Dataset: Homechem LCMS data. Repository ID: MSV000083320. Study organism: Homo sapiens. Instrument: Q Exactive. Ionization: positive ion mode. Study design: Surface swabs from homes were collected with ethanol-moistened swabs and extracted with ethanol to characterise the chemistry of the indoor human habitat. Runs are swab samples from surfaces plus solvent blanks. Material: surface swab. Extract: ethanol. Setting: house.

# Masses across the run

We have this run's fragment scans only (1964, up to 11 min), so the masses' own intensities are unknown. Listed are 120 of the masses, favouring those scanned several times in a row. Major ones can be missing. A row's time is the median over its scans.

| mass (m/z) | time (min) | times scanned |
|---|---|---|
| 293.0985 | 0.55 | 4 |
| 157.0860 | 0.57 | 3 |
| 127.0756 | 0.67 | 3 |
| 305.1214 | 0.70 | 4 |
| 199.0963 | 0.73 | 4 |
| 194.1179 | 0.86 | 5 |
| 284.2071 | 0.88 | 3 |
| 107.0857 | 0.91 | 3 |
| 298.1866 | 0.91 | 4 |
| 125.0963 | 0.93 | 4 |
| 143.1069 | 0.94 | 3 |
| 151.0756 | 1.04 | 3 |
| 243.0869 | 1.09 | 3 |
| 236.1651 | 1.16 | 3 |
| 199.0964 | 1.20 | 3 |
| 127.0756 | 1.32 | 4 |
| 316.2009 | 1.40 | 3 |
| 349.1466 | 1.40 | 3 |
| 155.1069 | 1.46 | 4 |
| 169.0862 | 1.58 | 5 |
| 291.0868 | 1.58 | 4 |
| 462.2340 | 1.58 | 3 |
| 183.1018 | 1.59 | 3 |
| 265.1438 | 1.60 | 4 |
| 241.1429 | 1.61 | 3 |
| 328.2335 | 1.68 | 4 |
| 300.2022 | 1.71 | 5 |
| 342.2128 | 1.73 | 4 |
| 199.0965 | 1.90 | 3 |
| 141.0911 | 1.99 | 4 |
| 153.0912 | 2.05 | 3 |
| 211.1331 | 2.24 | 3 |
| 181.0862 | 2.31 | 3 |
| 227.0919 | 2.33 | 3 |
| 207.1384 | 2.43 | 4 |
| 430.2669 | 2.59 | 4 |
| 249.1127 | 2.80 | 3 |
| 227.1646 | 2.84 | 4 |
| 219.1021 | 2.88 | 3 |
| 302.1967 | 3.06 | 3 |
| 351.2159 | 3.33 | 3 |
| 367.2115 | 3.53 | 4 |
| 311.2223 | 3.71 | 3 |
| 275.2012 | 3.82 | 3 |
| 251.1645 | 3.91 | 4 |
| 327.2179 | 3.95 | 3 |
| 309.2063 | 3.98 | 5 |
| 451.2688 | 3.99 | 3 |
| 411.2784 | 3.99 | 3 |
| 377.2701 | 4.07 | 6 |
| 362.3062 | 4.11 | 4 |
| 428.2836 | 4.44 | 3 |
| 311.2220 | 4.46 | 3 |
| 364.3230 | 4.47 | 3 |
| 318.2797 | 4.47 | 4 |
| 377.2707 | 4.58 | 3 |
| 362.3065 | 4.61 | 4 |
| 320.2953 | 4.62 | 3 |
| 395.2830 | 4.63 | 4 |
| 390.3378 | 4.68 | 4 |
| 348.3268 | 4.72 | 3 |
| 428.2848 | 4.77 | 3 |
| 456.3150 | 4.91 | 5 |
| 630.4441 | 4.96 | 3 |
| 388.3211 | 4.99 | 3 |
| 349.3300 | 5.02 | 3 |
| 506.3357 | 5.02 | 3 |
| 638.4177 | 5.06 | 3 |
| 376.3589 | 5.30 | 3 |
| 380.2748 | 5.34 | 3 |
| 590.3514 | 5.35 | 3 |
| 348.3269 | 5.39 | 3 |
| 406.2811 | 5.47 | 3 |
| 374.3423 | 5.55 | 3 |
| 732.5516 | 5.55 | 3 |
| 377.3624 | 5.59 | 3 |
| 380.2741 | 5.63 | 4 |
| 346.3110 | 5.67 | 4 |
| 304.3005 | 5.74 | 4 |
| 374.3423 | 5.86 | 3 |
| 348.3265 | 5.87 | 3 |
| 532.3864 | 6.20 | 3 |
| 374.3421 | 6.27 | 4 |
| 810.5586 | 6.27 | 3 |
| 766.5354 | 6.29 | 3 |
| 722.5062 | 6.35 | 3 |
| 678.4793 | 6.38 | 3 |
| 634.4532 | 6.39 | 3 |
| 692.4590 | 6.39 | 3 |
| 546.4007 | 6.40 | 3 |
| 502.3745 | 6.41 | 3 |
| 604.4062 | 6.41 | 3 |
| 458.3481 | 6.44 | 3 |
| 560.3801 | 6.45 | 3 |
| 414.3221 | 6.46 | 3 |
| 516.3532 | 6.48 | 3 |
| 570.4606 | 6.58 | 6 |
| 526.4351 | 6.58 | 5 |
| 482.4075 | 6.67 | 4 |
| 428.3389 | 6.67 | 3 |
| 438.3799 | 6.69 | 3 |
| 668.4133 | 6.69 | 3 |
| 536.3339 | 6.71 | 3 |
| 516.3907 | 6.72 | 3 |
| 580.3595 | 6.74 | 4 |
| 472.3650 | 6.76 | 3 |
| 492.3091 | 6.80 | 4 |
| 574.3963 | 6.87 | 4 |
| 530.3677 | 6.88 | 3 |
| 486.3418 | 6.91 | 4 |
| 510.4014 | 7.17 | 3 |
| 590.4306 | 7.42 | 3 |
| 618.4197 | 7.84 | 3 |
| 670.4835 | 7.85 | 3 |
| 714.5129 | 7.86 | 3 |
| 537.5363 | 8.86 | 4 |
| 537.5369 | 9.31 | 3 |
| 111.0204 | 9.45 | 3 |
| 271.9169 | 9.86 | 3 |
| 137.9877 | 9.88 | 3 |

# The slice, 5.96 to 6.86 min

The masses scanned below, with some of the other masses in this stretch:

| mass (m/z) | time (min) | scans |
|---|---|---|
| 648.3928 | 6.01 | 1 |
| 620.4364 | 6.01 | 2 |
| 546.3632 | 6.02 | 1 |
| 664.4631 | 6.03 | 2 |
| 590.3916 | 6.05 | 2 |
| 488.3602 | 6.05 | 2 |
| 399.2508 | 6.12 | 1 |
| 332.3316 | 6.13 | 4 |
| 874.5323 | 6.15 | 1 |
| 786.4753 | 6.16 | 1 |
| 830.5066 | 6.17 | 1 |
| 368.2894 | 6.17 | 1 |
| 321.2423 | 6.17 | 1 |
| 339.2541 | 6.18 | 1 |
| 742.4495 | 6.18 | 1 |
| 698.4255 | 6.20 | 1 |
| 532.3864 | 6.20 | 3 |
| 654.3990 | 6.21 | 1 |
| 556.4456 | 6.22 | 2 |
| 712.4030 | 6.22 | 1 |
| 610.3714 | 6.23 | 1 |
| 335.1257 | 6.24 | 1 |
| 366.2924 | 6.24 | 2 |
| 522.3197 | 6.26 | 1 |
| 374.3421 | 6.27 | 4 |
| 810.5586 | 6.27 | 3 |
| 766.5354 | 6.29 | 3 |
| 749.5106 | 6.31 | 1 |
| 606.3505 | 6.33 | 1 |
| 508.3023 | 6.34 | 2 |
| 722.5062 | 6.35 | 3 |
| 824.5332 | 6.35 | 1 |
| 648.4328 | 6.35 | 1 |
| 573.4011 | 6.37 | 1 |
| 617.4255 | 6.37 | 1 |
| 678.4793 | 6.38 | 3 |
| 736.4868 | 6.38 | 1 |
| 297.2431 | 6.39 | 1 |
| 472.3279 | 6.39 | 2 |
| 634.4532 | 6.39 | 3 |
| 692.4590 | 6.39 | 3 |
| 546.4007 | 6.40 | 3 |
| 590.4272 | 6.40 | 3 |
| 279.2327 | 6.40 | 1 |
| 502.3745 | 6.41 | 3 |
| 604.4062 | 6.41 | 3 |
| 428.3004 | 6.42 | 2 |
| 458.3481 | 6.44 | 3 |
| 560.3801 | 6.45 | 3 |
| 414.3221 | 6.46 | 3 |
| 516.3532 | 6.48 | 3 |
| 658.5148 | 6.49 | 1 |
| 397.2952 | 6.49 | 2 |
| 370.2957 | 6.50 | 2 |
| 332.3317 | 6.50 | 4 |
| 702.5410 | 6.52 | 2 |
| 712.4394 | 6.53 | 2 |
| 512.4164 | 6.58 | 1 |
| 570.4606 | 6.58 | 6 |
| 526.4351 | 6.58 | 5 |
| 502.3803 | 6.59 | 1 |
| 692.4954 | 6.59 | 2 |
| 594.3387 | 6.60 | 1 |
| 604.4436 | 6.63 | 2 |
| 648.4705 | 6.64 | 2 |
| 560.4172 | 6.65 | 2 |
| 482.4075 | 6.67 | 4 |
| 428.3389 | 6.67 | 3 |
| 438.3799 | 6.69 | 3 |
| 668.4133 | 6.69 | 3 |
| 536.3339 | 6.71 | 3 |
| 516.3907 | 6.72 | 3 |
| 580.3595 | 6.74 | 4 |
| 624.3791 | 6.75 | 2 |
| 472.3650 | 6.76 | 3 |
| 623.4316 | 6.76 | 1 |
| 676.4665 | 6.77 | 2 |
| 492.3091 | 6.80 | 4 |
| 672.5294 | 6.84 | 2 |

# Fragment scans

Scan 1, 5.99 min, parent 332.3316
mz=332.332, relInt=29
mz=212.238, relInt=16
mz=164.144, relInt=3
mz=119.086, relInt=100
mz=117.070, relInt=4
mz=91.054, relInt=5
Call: Ion formula C23H42N+; adduct and structure open. (p = 1.00).
Assigned peaks: m/z 91.054 C7H7+; m/z 119.086 C9H11+; m/z 212.238 C14H30N+; m/z 332.332 precursor

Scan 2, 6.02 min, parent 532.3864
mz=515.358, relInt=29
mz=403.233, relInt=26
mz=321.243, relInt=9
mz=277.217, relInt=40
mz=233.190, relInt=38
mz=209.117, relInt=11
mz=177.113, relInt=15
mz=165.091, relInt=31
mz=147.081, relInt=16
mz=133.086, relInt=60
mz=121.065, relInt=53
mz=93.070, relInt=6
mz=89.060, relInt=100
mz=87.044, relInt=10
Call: Likely CC(C)(C)CC(C)(C)c1ccc(OCCOCCOCCOCCOCCOCCOCCO)cc1 (C28H50O8, [M+NH4]+). (p = 0.74).
Chance of each structure for C28H50O8 [M+NH4]+: CC(C)(C)CC(C)(C)c1ccc(OCCOCCOCCOCCOCCOCCOCCO)cc1: 74%; not listed: 26%
Assigned peaks: m/z 87.044 C4H7O2+; m/z 93.070 C7H9+; m/z 121.065 C8H9O+; m/z 147.081 C10H11O+; m/z 165.091 C10H13O2+; m/z 209.117 C12H17O3+; m/z 233.190 C16H25O+; m/z 277.217 C18H29O2+; m/z 403.233 C20H35O8+; m/z 515.358 C28H51O8+

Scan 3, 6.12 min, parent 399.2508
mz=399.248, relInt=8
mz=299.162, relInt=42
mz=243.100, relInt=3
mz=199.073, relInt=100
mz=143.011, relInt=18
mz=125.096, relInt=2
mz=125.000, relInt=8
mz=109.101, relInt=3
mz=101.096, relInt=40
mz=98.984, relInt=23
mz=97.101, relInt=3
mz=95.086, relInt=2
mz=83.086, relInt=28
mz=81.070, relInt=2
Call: Putatively Tri(butoxyethyl)phosphate (C18H39O7P, [M+H]+): C(CC)COCCOP(=O)(OCCOCCCC)OCCOCCCC.
Assigned peaks: m/z 83.086 C6H11+; m/z 98.984 H4O4P+; m/z 101.096 C6H13O+; m/z 125.000 C2H6O4P+; m/z 143.011 C2H8O5P+; m/z 199.073 C6H16O5P+; m/z 243.100 C8H20O6P+; m/z 299.162 C12H28O6P+; m/z 399.248 precursor

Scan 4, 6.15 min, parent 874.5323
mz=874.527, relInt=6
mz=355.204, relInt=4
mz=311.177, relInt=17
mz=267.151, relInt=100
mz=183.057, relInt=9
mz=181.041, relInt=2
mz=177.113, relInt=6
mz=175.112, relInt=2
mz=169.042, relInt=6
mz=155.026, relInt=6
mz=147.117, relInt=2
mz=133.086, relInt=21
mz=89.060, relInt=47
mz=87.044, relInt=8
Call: Tentative composition C48H76NO13+. Another ion of the same compound would help confirm this. Much of the strong signal is not assigned to this ion.

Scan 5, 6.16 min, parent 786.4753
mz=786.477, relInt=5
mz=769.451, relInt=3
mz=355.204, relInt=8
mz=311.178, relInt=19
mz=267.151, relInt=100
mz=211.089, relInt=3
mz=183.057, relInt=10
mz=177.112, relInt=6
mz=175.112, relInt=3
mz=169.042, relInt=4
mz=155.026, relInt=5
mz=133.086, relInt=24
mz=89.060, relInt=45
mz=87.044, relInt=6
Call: Low-mass fragments fit 133.086 C6H13O3+, 89.060 C4H9O2+, 87.044 C4H7O2+. Often a marker: 133.086 (polyethylene glycol unit), 89.060 (polyethylene glycol unit); isomers are possible. No formula scored well. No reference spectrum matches.

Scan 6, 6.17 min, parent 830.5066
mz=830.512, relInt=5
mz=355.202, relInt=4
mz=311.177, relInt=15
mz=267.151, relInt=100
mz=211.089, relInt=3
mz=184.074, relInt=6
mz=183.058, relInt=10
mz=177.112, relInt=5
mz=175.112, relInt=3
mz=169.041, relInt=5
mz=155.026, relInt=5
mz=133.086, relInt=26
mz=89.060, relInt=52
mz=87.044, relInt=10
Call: Tentative composition C46H72NO12+. Another ion of the same compound would help confirm this.

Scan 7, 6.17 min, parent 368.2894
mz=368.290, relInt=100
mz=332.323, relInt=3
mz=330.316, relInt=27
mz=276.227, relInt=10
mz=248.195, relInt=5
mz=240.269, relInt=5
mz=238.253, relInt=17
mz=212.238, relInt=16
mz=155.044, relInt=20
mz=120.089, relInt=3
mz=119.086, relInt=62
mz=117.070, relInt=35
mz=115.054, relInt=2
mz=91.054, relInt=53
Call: Tentative composition C23H41ClN+. The selected precursor is its M+2 isotope peak. (p = 0.69)

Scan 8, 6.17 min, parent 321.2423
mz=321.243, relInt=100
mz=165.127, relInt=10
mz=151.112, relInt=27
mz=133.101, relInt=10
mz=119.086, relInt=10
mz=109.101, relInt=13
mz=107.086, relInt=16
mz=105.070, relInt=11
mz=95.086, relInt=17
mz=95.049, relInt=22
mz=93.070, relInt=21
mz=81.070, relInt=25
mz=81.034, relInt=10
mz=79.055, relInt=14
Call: Ion formula C20H33O3+; adduct and structure open. (p = 1.00).
Assigned peaks: m/z 79.055 C6H7+; m/z 81.034 C5H5O+; m/z 81.070 C6H9+; m/z 93.070 C7H9+; m/z 95.049 C6H7O+; m/z 95.086 C7H11+; m/z 105.070 C8H9+; m/z 107.086 C8H11+; m/z 109.101 C8H13+; m/z 119.086 C9H11+; m/z 133.101 C10H13+; m/z 151.112 C10H15O+; m/z 165.127 C11H17O+; m/z 321.243 precursor

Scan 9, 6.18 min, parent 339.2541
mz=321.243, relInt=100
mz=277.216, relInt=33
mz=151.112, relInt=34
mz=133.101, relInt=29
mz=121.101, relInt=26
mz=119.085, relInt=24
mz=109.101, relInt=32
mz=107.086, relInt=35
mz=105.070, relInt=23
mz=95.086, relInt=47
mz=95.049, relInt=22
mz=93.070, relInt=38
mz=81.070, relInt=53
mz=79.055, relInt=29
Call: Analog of FA 18:3;O; mass difference +44.0262, +C2H4O. Ion C20H35O4+, neutral C20H34O4. The link is tentative.
Assigned peaks: m/z 79.055 C6H7+; m/z 81.070 C6H9+; m/z 93.070 C7H9+; m/z 95.049 C6H7O+; m/z 95.086 C7H11+; m/z 105.070 C8H9+; m/z 107.086 C8H11+; m/z 109.101 C8H13+; m/z 119.085 C9H11+; m/z 121.101 C9H13+; m/z 133.101 C10H13+; m/z 151.112 C10H15O+; m/z 277.216 C18H29O2+; m/z 321.243 C20H33O3+

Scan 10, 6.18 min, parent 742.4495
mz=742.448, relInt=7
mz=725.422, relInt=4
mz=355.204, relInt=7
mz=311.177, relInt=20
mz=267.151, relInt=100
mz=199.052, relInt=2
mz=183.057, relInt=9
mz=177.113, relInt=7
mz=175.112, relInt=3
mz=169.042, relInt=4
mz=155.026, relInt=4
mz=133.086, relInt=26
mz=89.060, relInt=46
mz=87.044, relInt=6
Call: Low-mass fragments fit 133.086 C6H13O3+, 89.060 C4H9O2+, 87.044 C4H7O2+. Often a marker: 133.086 (polyethylene glycol unit), 89.060 (polyethylene glycol unit); isomers are possible. Ranked ion formulas (unconfirmed): C35H69NO13P+ 0.19. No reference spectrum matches.

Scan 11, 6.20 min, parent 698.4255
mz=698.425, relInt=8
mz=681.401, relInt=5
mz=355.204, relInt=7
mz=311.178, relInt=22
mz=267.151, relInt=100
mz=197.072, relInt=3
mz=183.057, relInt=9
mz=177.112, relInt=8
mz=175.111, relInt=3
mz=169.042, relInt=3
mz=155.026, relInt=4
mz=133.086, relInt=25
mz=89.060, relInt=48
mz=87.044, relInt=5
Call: Ranked ion formulas (unconfirmed): C33H65NO12P+ 0.72. Assuming C33H65NO12P+: assigned ions: 681.401 C33H62O12P+, 311.178 C17H28O3P+, 177.112 C8H17O4+, 133.086 C6H13O3+, 89.060 C4H9O2+, 87.044 C4H7O2+. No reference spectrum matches.

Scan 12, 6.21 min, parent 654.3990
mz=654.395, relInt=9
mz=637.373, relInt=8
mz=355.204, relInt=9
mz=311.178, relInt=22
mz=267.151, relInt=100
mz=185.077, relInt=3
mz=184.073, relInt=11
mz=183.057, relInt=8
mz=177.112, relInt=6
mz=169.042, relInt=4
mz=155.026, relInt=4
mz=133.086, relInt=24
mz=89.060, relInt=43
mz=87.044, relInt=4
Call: Low-mass fragments fit 133.086 C6H13O3+, 89.060 C4H9O2+. Often a marker: 133.086 (polyethylene glycol unit), 89.060 (polyethylene glycol unit); isomers are possible. No formula scored well. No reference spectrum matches.

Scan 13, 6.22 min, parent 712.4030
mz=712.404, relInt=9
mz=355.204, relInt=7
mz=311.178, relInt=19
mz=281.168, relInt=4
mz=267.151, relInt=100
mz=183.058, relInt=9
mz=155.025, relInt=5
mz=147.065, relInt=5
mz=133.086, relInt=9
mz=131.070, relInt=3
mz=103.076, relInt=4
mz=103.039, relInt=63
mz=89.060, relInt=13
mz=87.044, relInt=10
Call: Low-mass fragments fit 133.086 C6H13O3+, 103.039 C4H7O3+, 89.060 C4H9O2+, 87.044 C4H7O2+. Ranked ion formulas (unconfirmed): C33H63NO13P+ 0.12. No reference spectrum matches.

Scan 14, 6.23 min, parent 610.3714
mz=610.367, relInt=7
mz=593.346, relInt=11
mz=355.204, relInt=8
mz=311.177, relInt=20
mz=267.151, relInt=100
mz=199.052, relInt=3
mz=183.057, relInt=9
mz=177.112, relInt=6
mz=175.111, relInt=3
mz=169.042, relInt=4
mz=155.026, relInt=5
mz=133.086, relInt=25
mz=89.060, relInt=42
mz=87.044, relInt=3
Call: Precursor loses NH3 to 593.346. Ranked ion formulas (unconfirmed): C29H57NO10P+ 0.89. Assuming C29H57NO10P+: fragments: 593.346 C29H54O10P+, 311.177 C17H28O3P+, 177.112 C8H17O4+, 133.086 C6H13O3+, 89.060 C4H9O2+. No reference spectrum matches.

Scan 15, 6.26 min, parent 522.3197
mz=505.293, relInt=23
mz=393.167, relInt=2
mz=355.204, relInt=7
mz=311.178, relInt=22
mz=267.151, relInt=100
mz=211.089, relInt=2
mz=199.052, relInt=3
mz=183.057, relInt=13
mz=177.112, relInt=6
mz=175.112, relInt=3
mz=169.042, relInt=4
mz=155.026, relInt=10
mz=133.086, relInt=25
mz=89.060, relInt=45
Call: C26H49ClNO7+; most likely C26H45ClO7 as [M+NH4]+. No structure assigned. (p = 0.88).
Chance of each structure for C26H45ClO7 [M+NH4]+: CC(C)(C)CC(C)(C)c1ccc(OCCOCCOCCOCCOCCOCCO)c(Cl)c1 (in silico): 19%; not listed: 81%
Assigned peaks: m/z 155.026 C8H8ClO+; m/z 183.057 C10H12ClO+; m/z 267.151 C16H24ClO+; m/z 505.293 C26H46ClO7+

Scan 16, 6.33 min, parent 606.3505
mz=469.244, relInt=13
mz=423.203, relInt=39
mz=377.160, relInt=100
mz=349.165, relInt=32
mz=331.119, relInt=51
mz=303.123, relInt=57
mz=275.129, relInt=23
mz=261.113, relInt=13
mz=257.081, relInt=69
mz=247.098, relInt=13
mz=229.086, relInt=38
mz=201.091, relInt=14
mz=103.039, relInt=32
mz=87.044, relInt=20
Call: Tentative composition C30H48N5O8+. The call may need more than this one scan. (p = 0.69).
Assigned peaks: m/z 87.044 C4H7O2+; m/z 103.039 C4H7O3+; m/z 201.091 C13H13O2+; m/z 229.086 C14H13O3+; m/z 349.165 C19H25O6+; m/z 377.160 C20H25O7+; m/z 423.203 C22H31O8+; m/z 469.244 C22H35N3O8+•

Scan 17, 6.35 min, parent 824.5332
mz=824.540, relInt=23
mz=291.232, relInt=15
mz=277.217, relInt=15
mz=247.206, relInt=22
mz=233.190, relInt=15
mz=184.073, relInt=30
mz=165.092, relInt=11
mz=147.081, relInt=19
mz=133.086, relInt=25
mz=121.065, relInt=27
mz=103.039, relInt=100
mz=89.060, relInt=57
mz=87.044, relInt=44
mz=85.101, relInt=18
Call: Tentatively CCCCCCCCCc1ccc(OCCOCCOCCOCCOCCOCCOCCOCCOCCOCCOCCOCCOCC(=O)O)cc1 (C41H74O15, [M+NH4]+). (p = 0.60).
Chance of each structure for C41H74O15 [M+NH4]+: CCCCCCCCCc1ccc(OCCOCCOCCOCCOCCOCCOCCOCCOCCOCCOCCOCCOCC(=O)O)cc1: 60%; CCC(C)CCC(CC)c1ccc(OCCOCCOCCOCCOCCOCCOCCOCCOCCOCCOCCOCCOCC(=O)O)cc1: 6%; CCCCCCCCc1ccc(OCCOCCOCCOCCOCCOCCOCCOCCOCCOCCOCCOCCOCC(=O)OC)cc1: 3%; not listed: 31%
Assigned peaks: m/z 85.101 C6H13+; m/z 87.044 C4H7O2+; m/z 89.060 C4H9O2+; m/z 103.039 C4H7O3+; m/z 121.065 C8H9O+; m/z 133.086 C6H13O3+; m/z 147.081 C10H11O+; m/z 165.092 C10H13O2+; m/z 233.190 C16H25O+; m/z 247.206 C17H27O+; m/z 277.217 C18H29O2+; m/z 291.232 C19H31O2+; m/z 824.540 precursor

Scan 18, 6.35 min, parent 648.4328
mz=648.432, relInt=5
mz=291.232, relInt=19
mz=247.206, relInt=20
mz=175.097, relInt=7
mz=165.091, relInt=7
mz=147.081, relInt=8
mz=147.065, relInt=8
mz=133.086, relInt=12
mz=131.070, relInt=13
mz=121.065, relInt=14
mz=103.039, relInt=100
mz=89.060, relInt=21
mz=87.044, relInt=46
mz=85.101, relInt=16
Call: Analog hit: Nonoxynol-9 | CCCCCCCCCc1ccc(OCCOCCOCCOCCOCCOCCOCCOCCOCCO)cc1 | [M+NH4]+ | delta +13.9793 | +O -H2. That gives C33H58O11 ([M+NH4]+). The scaffold is a hypothesis.
Assigned peaks: m/z 85.101 C6H13+; m/z 87.044 C4H7O2+; m/z 89.060 C4H9O2+; m/z 103.039 C4H7O3+; m/z 121.065 C8H9O+; m/z 131.070 C6H11O3+; m/z 133.086 C6H13O3+; m/z 147.065 C6H11O4+; m/z 147.081 C10H11O+; m/z 165.091 C10H13O2+; m/z 175.097 C8H15O4+; m/z 247.206 C17H27O+; m/z 291.232 C19H31O2+; m/z 648.432 precursor

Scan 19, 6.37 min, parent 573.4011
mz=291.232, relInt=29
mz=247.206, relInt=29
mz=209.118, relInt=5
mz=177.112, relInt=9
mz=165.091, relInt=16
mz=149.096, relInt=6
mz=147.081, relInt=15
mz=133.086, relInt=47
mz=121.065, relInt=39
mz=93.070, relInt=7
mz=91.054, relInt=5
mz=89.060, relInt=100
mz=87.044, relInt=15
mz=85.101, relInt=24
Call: Ion formula C31H57O9+; adduct and structure open. (p = 0.97). Likely class: Phenol ethers.
Assigned peaks: m/z 85.101 C6H13+; m/z 87.044 C4H7O2+; m/z 91.054 C7H7+; m/z 93.070 C7H9+; m/z 121.065 C8H9O+; m/z 147.081 C10H11O+; m/z 149.096 C10H13O+; m/z 165.091 C10H13O2+; m/z 209.118 C12H17O3+; m/z 247.206 C17H27O+; m/z 291.232 C19H31O2+

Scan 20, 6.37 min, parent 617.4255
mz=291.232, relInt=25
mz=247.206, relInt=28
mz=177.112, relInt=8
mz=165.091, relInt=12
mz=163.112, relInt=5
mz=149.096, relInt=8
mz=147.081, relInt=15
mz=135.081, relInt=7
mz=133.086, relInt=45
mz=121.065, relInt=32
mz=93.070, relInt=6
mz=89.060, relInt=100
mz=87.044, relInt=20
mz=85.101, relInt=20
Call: Likely Nonoxynol-9, CCCCCCCCCc1ccc(OCCOCCOCCOCCOCCOCCOCCOCCOCCO)cc1 (C33H60O10, [M+H]+). (p = 0.73).
Chance of each structure for C33H60O10 [M+H]+: Nonoxynol-9, CCCCCCCCCc1ccc(OCCOCCOCCOCCOCCOCCOCCOCCOCCO)cc1: 73%; CCC(C)CC(C)(CC)c1ccc(OCCOCCOCCOCCOCCOCCOCCOCCOCCO)cc1: 4%; not listed: 23%
Assigned peaks: m/z 85.101 C6H13+; m/z 87.044 C4H7O2+; m/z 89.060 C4H9O2+; m/z 93.070 C7H9+; m/z 121.065 C8H9O+; m/z 133.086 C6H13O3+; m/z 135.081 C9H11O+; m/z 147.081 C10H11O+; m/z 149.096 C10H13O+; m/z 163.112 C11H15O+; m/z 165.091 C10H13O2+; m/z 177.112 C8H17O4+; m/z 247.206 C17H27O+; m/z 291.232 C19H31O2+

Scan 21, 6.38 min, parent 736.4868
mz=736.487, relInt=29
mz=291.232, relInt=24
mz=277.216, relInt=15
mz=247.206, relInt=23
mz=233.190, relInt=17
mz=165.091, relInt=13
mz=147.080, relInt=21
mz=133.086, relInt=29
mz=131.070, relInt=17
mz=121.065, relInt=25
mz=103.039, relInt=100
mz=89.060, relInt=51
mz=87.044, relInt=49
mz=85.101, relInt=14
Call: C37H70NO13+; most likely C37H66O13 as [M+NH4]+. No structure assigned. (p = 0.95).
Chance of each structure for C37H66O13 [M+NH4]+: CCCCCCCCCc1ccc(OCCOCCOCCOCCOCCOCCOCCOCCOCCOCCOCC(=O)O)cc1: 45%; CCC(C)CCC(CC)c1ccc(OCCOCCOCCOCCOCCOCCOCCOCCOCCOCCOCC(=O)O)cc1: 7%; not listed: 48%
Assigned peaks: m/z 85.101 C6H13+; m/z 87.044 C4H7O2+; m/z 89.060 C4H9O2+; m/z 103.039 C4H7O3+; m/z 121.065 C8H9O+; m/z 131.070 C6H11O3+; m/z 133.086 C6H13O3+; m/z 147.080 C10H11O+; m/z 165.091 C10H13O2+; m/z 233.190 C16H25O+; m/z 247.206 C17H27O+; m/z 277.216 C18H29O2+; m/z 291.232 C19H31O2+; m/z 736.487 precursor

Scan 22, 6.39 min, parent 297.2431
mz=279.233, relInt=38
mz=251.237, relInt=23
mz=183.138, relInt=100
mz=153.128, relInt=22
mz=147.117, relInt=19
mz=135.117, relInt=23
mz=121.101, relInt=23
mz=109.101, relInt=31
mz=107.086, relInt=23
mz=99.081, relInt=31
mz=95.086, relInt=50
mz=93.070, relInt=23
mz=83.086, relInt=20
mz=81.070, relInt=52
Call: Ion formula C18H33O3+; adduct and structure open. (p = 1.00).
Assigned peaks: m/z 81.070 C6H9+; m/z 83.086 C6H11+; m/z 93.070 C7H9+; m/z 95.086 C7H11+; m/z 99.081 C6H11O+; m/z 107.086 C8H11+; m/z 109.101 C8H13+; m/z 121.101 C9H13+; m/z 135.117 C10H15+; m/z 147.117 C11H15+; m/z 153.128 C10H17O+; m/z 183.138 C11H19O2+; m/z 251.237 C17H31O+; m/z 279.233 C18H31O2+

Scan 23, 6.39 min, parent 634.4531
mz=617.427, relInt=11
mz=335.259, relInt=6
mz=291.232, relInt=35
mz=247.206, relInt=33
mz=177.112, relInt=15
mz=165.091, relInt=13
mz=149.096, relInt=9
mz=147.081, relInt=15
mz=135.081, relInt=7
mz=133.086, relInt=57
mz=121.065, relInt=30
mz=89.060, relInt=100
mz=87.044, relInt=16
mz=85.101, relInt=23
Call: Appears at about the same time as scan 20, and the two masses fit one molecule, C33H60O10, as [M+H]+ there and [M+NH4]+ here. Neutral formula C33H60O10 ([M+NH4]+); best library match Nonoxynol-9, SMILES C(CC)CCCCCCc1ccc(OCCOCCOCCOCCOCCOCCOCCOCCOCCO)cc1.
Assigned peaks: m/z 85.101 C6H13+; m/z 87.044 C4H7O2+; m/z 89.060 C4H9O2+; m/z 121.065 C8H9O+; m/z 133.086 C6H13O3+; m/z 135.081 C9H11O+; m/z 147.081 C10H11O+; m/z 149.096 C10H13O+; m/z 165.091 C10H13O2+; m/z 177.112 C8H17O4+; m/z 247.206 C17H27O+; m/z 291.232 C19H31O2+; m/z 335.259 C21H35O3+; m/z 617.427 C33H61O10+

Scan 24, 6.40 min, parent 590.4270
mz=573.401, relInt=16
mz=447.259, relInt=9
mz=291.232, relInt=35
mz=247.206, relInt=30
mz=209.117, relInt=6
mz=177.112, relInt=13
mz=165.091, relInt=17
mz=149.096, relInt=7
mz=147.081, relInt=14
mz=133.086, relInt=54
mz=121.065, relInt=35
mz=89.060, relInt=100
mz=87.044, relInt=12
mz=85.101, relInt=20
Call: [M+NH4]+ of C31H56O9; a weak lead is CCCCCCCCCc1ccc(OCCOCCOCCOCCOCCOCCOCCOCCO)cc1 or something close to it. (p = 0.52).
Chance of each structure for C31H56O9 [M+NH4]+: CCCCCCCCCc1ccc(OCCOCCOCCOCCOCCOCCOCCOCCO)cc1: 30%; CCCCCCC(C)(C)c1ccc(OCCOCCOCCOCCOCCOCCOCCOCCO)cc1: 20%; not listed: 50%
Assigned peaks: m/z 85.101 C6H13+; m/z 87.044 C4H7O2+; m/z 121.065 C8H9O+; m/z 147.081 C10H11O+; m/z 149.096 C10H13O+; m/z 165.091 C10H13O2+; m/z 209.117 C12H17O3+; m/z 247.206 C17H27O+; m/z 291.232 C19H31O2+; m/z 447.259 C22H39O9+; m/z 573.401 C31H57O9+

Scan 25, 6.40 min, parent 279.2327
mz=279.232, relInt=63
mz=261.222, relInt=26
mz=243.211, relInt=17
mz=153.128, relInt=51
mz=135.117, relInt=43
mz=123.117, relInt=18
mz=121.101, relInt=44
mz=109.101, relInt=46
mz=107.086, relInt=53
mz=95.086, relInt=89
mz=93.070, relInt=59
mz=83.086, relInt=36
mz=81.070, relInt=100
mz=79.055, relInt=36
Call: Ion formula C18H31O2+; adduct and structure open. (p = 1.00).
Assigned peaks: m/z 79.055 C6H7+; m/z 81.070 C6H9+; m/z 83.086 C6H11+; m/z 93.070 C7H9+; m/z 95.086 C7H11+; m/z 107.086 C8H11+; m/z 109.101 C8H13+; m/z 121.101 C9H13+; m/z 123.117 C9H15+; m/z 135.117 C10H15+; m/z 153.128 C10H17O+; m/z 243.211 C18H27+; m/z 261.222 C18H29O+; m/z 279.232 precursor

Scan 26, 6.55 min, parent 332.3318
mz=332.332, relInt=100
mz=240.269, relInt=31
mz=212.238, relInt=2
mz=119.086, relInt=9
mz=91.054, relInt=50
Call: Benzyl-dimethyl-tetradecylammonium, CCCCCCCCCCCCCC[N+](C)(C)Cc1ccccc1 or a close isomer (C23H42N, [M]+). (p = 0.98).
Assigned peaks: m/z 91.054 C7H7+; m/z 119.086 C9H11+; m/z 240.269 C16H34N+; m/z 332.332 precursor

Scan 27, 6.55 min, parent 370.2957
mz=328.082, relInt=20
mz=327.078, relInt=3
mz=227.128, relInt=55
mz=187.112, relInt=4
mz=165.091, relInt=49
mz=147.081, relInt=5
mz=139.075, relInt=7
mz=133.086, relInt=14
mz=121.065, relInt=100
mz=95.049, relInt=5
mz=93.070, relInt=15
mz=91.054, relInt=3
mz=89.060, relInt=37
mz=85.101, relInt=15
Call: C21H40NO4+; most likely C21H36O4 as [M+NH4]+. No structure assigned. (p = 0.98).
Chance of each structure for C21H36O4 [M+NH4]+: CCCCCCC(C)(C)c1ccc(OCCOCCOCCO)cc1: 29%; not listed: 71%
Assigned peaks: m/z 85.101 C6H13+; m/z 93.070 C7H9+; m/z 95.049 C6H7O+; m/z 121.065 C8H9O+; m/z 139.075 C8H11O2+; m/z 147.081 C10H11O+; m/z 165.091 C10H13O2+; m/z 187.112 C13H15O+; m/z 227.128 C12H19O4+

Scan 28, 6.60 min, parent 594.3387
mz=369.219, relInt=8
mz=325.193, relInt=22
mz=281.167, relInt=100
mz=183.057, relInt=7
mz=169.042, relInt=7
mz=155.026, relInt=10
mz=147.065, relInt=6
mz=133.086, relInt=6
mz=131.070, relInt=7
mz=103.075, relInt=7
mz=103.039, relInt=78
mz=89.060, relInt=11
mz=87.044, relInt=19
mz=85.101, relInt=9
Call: Low-mass fragments fit 133.086 C6H13O3+, 131.070 C6H11O3+, 103.075 C5H11O2+, 103.039 C4H7O3+, 89.060 C4H9O2+, 87.044 C4H7O2+, 85.101 C6H13+. Ranked ion formulas (unconfirmed): C28H53NO10P+ 0.31. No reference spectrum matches.

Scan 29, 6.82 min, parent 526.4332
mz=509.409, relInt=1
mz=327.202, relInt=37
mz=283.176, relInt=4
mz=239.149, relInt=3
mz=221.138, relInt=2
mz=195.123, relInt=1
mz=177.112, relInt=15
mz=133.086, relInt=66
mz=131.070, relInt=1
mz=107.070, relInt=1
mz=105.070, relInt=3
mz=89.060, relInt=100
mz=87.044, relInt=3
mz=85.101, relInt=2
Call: C27H60NO8+; most likely C27H56O8 as [M+NH4]+. No structure assigned. (p = 0.99).
Chance of each structure for C27H56O8 [M+NH4]+: CCCCCCCCCCCCCOCCOCCOCCOCCOCCOCCOCCO: 19%; CCCCCCCCCCCC(C)OCCOCCOCCOCCOCCOCCOCCO (in silico): 10%; not listed: 71%
Assigned peaks: m/z 327.202 C14H31O8+

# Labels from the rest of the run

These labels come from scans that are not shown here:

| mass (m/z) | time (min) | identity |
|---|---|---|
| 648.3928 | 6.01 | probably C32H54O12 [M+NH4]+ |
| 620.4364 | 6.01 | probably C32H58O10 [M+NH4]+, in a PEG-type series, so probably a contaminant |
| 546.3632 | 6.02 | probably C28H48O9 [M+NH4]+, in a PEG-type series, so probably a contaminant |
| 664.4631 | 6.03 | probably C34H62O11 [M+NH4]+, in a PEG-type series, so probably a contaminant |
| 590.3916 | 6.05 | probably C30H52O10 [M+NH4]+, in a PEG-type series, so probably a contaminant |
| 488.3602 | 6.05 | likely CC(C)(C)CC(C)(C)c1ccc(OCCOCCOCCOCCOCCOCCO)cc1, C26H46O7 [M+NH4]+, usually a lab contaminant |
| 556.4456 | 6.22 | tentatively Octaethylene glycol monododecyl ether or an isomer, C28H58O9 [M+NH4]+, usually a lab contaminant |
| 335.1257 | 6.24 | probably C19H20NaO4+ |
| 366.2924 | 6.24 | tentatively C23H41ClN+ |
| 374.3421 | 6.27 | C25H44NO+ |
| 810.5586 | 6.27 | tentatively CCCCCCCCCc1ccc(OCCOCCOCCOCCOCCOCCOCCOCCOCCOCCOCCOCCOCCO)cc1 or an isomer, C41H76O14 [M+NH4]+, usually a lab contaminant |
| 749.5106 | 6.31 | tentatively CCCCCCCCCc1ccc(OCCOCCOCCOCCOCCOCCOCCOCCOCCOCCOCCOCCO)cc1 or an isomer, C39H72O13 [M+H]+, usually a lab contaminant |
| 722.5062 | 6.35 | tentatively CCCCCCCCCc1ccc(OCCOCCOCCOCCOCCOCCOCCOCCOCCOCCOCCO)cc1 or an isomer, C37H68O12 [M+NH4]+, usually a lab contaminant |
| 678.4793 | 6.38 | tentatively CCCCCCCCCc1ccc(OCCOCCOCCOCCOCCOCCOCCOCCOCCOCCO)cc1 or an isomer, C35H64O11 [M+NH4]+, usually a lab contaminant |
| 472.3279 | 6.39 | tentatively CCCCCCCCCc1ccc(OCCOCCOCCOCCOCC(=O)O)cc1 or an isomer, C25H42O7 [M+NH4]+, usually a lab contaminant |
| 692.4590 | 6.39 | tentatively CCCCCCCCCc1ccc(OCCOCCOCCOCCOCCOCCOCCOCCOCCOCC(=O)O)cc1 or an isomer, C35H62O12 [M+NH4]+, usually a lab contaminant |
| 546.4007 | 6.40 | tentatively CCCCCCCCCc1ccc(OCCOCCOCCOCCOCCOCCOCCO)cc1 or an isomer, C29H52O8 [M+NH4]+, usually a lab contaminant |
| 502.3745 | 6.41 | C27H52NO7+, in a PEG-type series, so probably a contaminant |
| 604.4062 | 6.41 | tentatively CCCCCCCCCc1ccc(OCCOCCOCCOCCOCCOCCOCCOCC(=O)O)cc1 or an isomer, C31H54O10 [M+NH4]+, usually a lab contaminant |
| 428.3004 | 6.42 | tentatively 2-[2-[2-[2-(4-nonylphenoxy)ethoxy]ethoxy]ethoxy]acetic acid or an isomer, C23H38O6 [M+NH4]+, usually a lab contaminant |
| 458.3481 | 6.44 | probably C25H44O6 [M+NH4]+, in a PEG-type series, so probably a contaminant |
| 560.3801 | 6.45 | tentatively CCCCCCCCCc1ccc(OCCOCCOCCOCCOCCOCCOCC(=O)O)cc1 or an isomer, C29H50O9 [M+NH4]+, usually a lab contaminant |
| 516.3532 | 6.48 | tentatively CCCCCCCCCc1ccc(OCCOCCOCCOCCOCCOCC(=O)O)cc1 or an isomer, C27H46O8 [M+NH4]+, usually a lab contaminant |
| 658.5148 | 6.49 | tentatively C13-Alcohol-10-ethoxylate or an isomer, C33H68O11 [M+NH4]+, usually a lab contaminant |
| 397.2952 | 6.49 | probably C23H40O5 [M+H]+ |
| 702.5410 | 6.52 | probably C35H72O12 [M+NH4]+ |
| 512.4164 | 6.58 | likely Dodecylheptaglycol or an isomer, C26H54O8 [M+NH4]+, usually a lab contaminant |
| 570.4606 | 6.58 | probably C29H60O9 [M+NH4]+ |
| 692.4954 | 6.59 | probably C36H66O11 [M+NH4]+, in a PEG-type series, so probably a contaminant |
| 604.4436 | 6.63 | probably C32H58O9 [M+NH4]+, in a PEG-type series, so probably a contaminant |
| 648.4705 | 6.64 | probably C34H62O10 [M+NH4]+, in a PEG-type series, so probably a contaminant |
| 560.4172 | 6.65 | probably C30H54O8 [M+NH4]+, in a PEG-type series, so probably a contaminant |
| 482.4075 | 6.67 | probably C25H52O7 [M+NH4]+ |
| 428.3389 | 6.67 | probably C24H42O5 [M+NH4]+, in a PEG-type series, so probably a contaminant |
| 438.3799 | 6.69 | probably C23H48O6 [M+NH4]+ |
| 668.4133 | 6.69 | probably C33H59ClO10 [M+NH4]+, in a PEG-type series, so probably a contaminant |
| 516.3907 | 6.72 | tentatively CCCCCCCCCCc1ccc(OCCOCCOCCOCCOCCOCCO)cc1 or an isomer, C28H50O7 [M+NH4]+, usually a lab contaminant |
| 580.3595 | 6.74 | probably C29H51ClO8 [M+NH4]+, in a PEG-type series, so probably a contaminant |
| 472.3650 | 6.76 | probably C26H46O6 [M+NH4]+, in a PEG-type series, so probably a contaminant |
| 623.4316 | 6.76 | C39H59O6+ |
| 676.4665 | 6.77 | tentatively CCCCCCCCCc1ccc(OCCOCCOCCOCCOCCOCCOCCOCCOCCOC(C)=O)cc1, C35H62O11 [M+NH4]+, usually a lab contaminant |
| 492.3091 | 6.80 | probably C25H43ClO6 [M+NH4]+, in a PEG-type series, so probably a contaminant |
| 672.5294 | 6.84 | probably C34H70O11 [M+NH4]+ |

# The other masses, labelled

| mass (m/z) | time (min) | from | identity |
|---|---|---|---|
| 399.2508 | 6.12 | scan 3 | putatively Tri(butoxyethyl)phosphate, C18H39O7P [M+H]+, usually a lab contaminant |
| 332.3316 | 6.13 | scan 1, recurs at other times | C23H42N+ (perhaps background, or a peak's tail) |
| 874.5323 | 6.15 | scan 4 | tentatively C48H76NO13+ (the spectrum may be mixed) |
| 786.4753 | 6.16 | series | probably a PEG-type polymer or detergent, in a series 44.026 Da apart in neutral mass |
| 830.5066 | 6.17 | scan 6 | tentatively C46H72NO12+ |
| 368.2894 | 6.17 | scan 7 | perhaps an isotope peak of C23H41ClN+ |
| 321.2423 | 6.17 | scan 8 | C20H33O3+ |
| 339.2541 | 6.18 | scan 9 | C20H35O4+ |
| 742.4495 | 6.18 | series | probably a PEG-type polymer or detergent, in a series 44.026 Da apart in neutral mass |
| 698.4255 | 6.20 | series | probably a PEG-type polymer or detergent, in a series 44.026 Da apart in neutral mass |
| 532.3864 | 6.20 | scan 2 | likely CC(C)(C)CC(C)(C)c1ccc(OCCOCCOCCOCCOCCOCCOCCO)cc1, C28H50O8 [M+NH4]+, usually a lab contaminant |
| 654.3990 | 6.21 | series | probably a PEG-type polymer or detergent, in a series 44.026 Da apart in neutral mass |
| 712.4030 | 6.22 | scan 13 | no label |
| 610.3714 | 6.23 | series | probably a PEG-type polymer or detergent, in a series 44.026 Da apart in neutral mass |
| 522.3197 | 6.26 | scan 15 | probably C26H45ClO7 [M+NH4]+ |
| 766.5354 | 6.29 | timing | probably [M+NH4]+ of the molecule that gives 749.5106 (C39H72O13), usually a lab contaminant |
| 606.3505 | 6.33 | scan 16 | tentatively C30H48N5O8+ |
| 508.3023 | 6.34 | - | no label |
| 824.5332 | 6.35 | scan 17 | tentatively CCCCCCCCCc1ccc(OCCOCCOCCOCCOCCOCCOCCOCCOCCOCCOCCOCCOCC(=O)O)cc1, C41H74O15 [M+NH4]+, usually a lab contaminant |
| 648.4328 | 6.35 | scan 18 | probably C33H58O11 [M+NH4]+, in a PEG-type series, so probably a contaminant |
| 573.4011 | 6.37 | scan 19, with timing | probably [M+H]+ of the molecule that gives 590.4272 (tentatively CCCCCCCCCc1ccc(OCCOCCOCCOCCOCCOCCOCCOCCO)cc1 or an isomer), usually a lab contaminant |
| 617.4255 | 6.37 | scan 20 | likely Nonoxynol-9, C33H60O10 [M+H]+, usually a lab contaminant |
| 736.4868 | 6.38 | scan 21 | probably C37H66O13 [M+NH4]+, in a PEG-type series, so probably a contaminant |
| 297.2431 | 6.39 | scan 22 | C18H33O3+ |
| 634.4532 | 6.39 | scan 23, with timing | probably [M+NH4]+ of the molecule that gives 617.4255 (likely Nonoxynol-9), usually a lab contaminant |
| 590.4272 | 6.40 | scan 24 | tentatively CCCCCCCCCc1ccc(OCCOCCOCCOCCOCCOCCOCCOCCO)cc1 or an isomer, C31H56O9 [M+NH4]+, usually a lab contaminant |
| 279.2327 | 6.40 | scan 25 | C18H31O2+ |
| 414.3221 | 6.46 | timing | probably [M+NH4]+ of the molecule that gives 397.2952 (C23H40O5) |
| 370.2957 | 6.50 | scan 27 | probably C21H36O4 [M+NH4]+, in a PEG-type series, so probably a contaminant |
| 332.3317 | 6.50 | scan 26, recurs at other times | Benzyl-dimethyl-tetradecylammonium or an isomer, C23H42N [M]+, usually a lab contaminant (perhaps background, or a peak's tail) |
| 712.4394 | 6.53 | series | probably a PEG-type polymer or detergent, in a series 44.026 Da apart in neutral mass |
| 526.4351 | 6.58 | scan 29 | probably C27H56O8 [M+NH4]+ |
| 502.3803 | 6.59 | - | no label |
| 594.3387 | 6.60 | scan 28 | no label |
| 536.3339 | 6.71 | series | probably a PEG-type polymer or detergent, in a series 44.026 Da apart in neutral mass |
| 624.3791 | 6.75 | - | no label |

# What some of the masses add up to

- At 6.31 min, 2 masses probably come from one molecule, tentatively CCCCCCCCCc1ccc(OCCOCCOCCOCCOCCOCCOCCOCCOCCOCCOCCOCCO)cc1 or an isomer (C39H72O13), usually a lab contaminant: 749.5106 [M+H]+ and 766.5354 [M+NH4]+.
- At 6.37 min, 2 masses probably come from one molecule, likely Nonoxynol-9 (C33H60O10), usually a lab contaminant: 617.4255 [M+H]+ and 634.4532 [M+NH4]+.
- At 6.40 min, 2 masses probably come from one molecule, tentatively CCCCCCCCCc1ccc(OCCOCCOCCOCCOCCOCCOCCOCCO)cc1 or an isomer (C31H56O9), usually a lab contaminant: 590.4272 [M+NH4]+ and 573.4011 [M+H]+.
- At 6.49 min, 2 masses probably come from one molecule, C23H40O5: 397.2952 [M+H]+ and 414.3221 [M+NH4]+.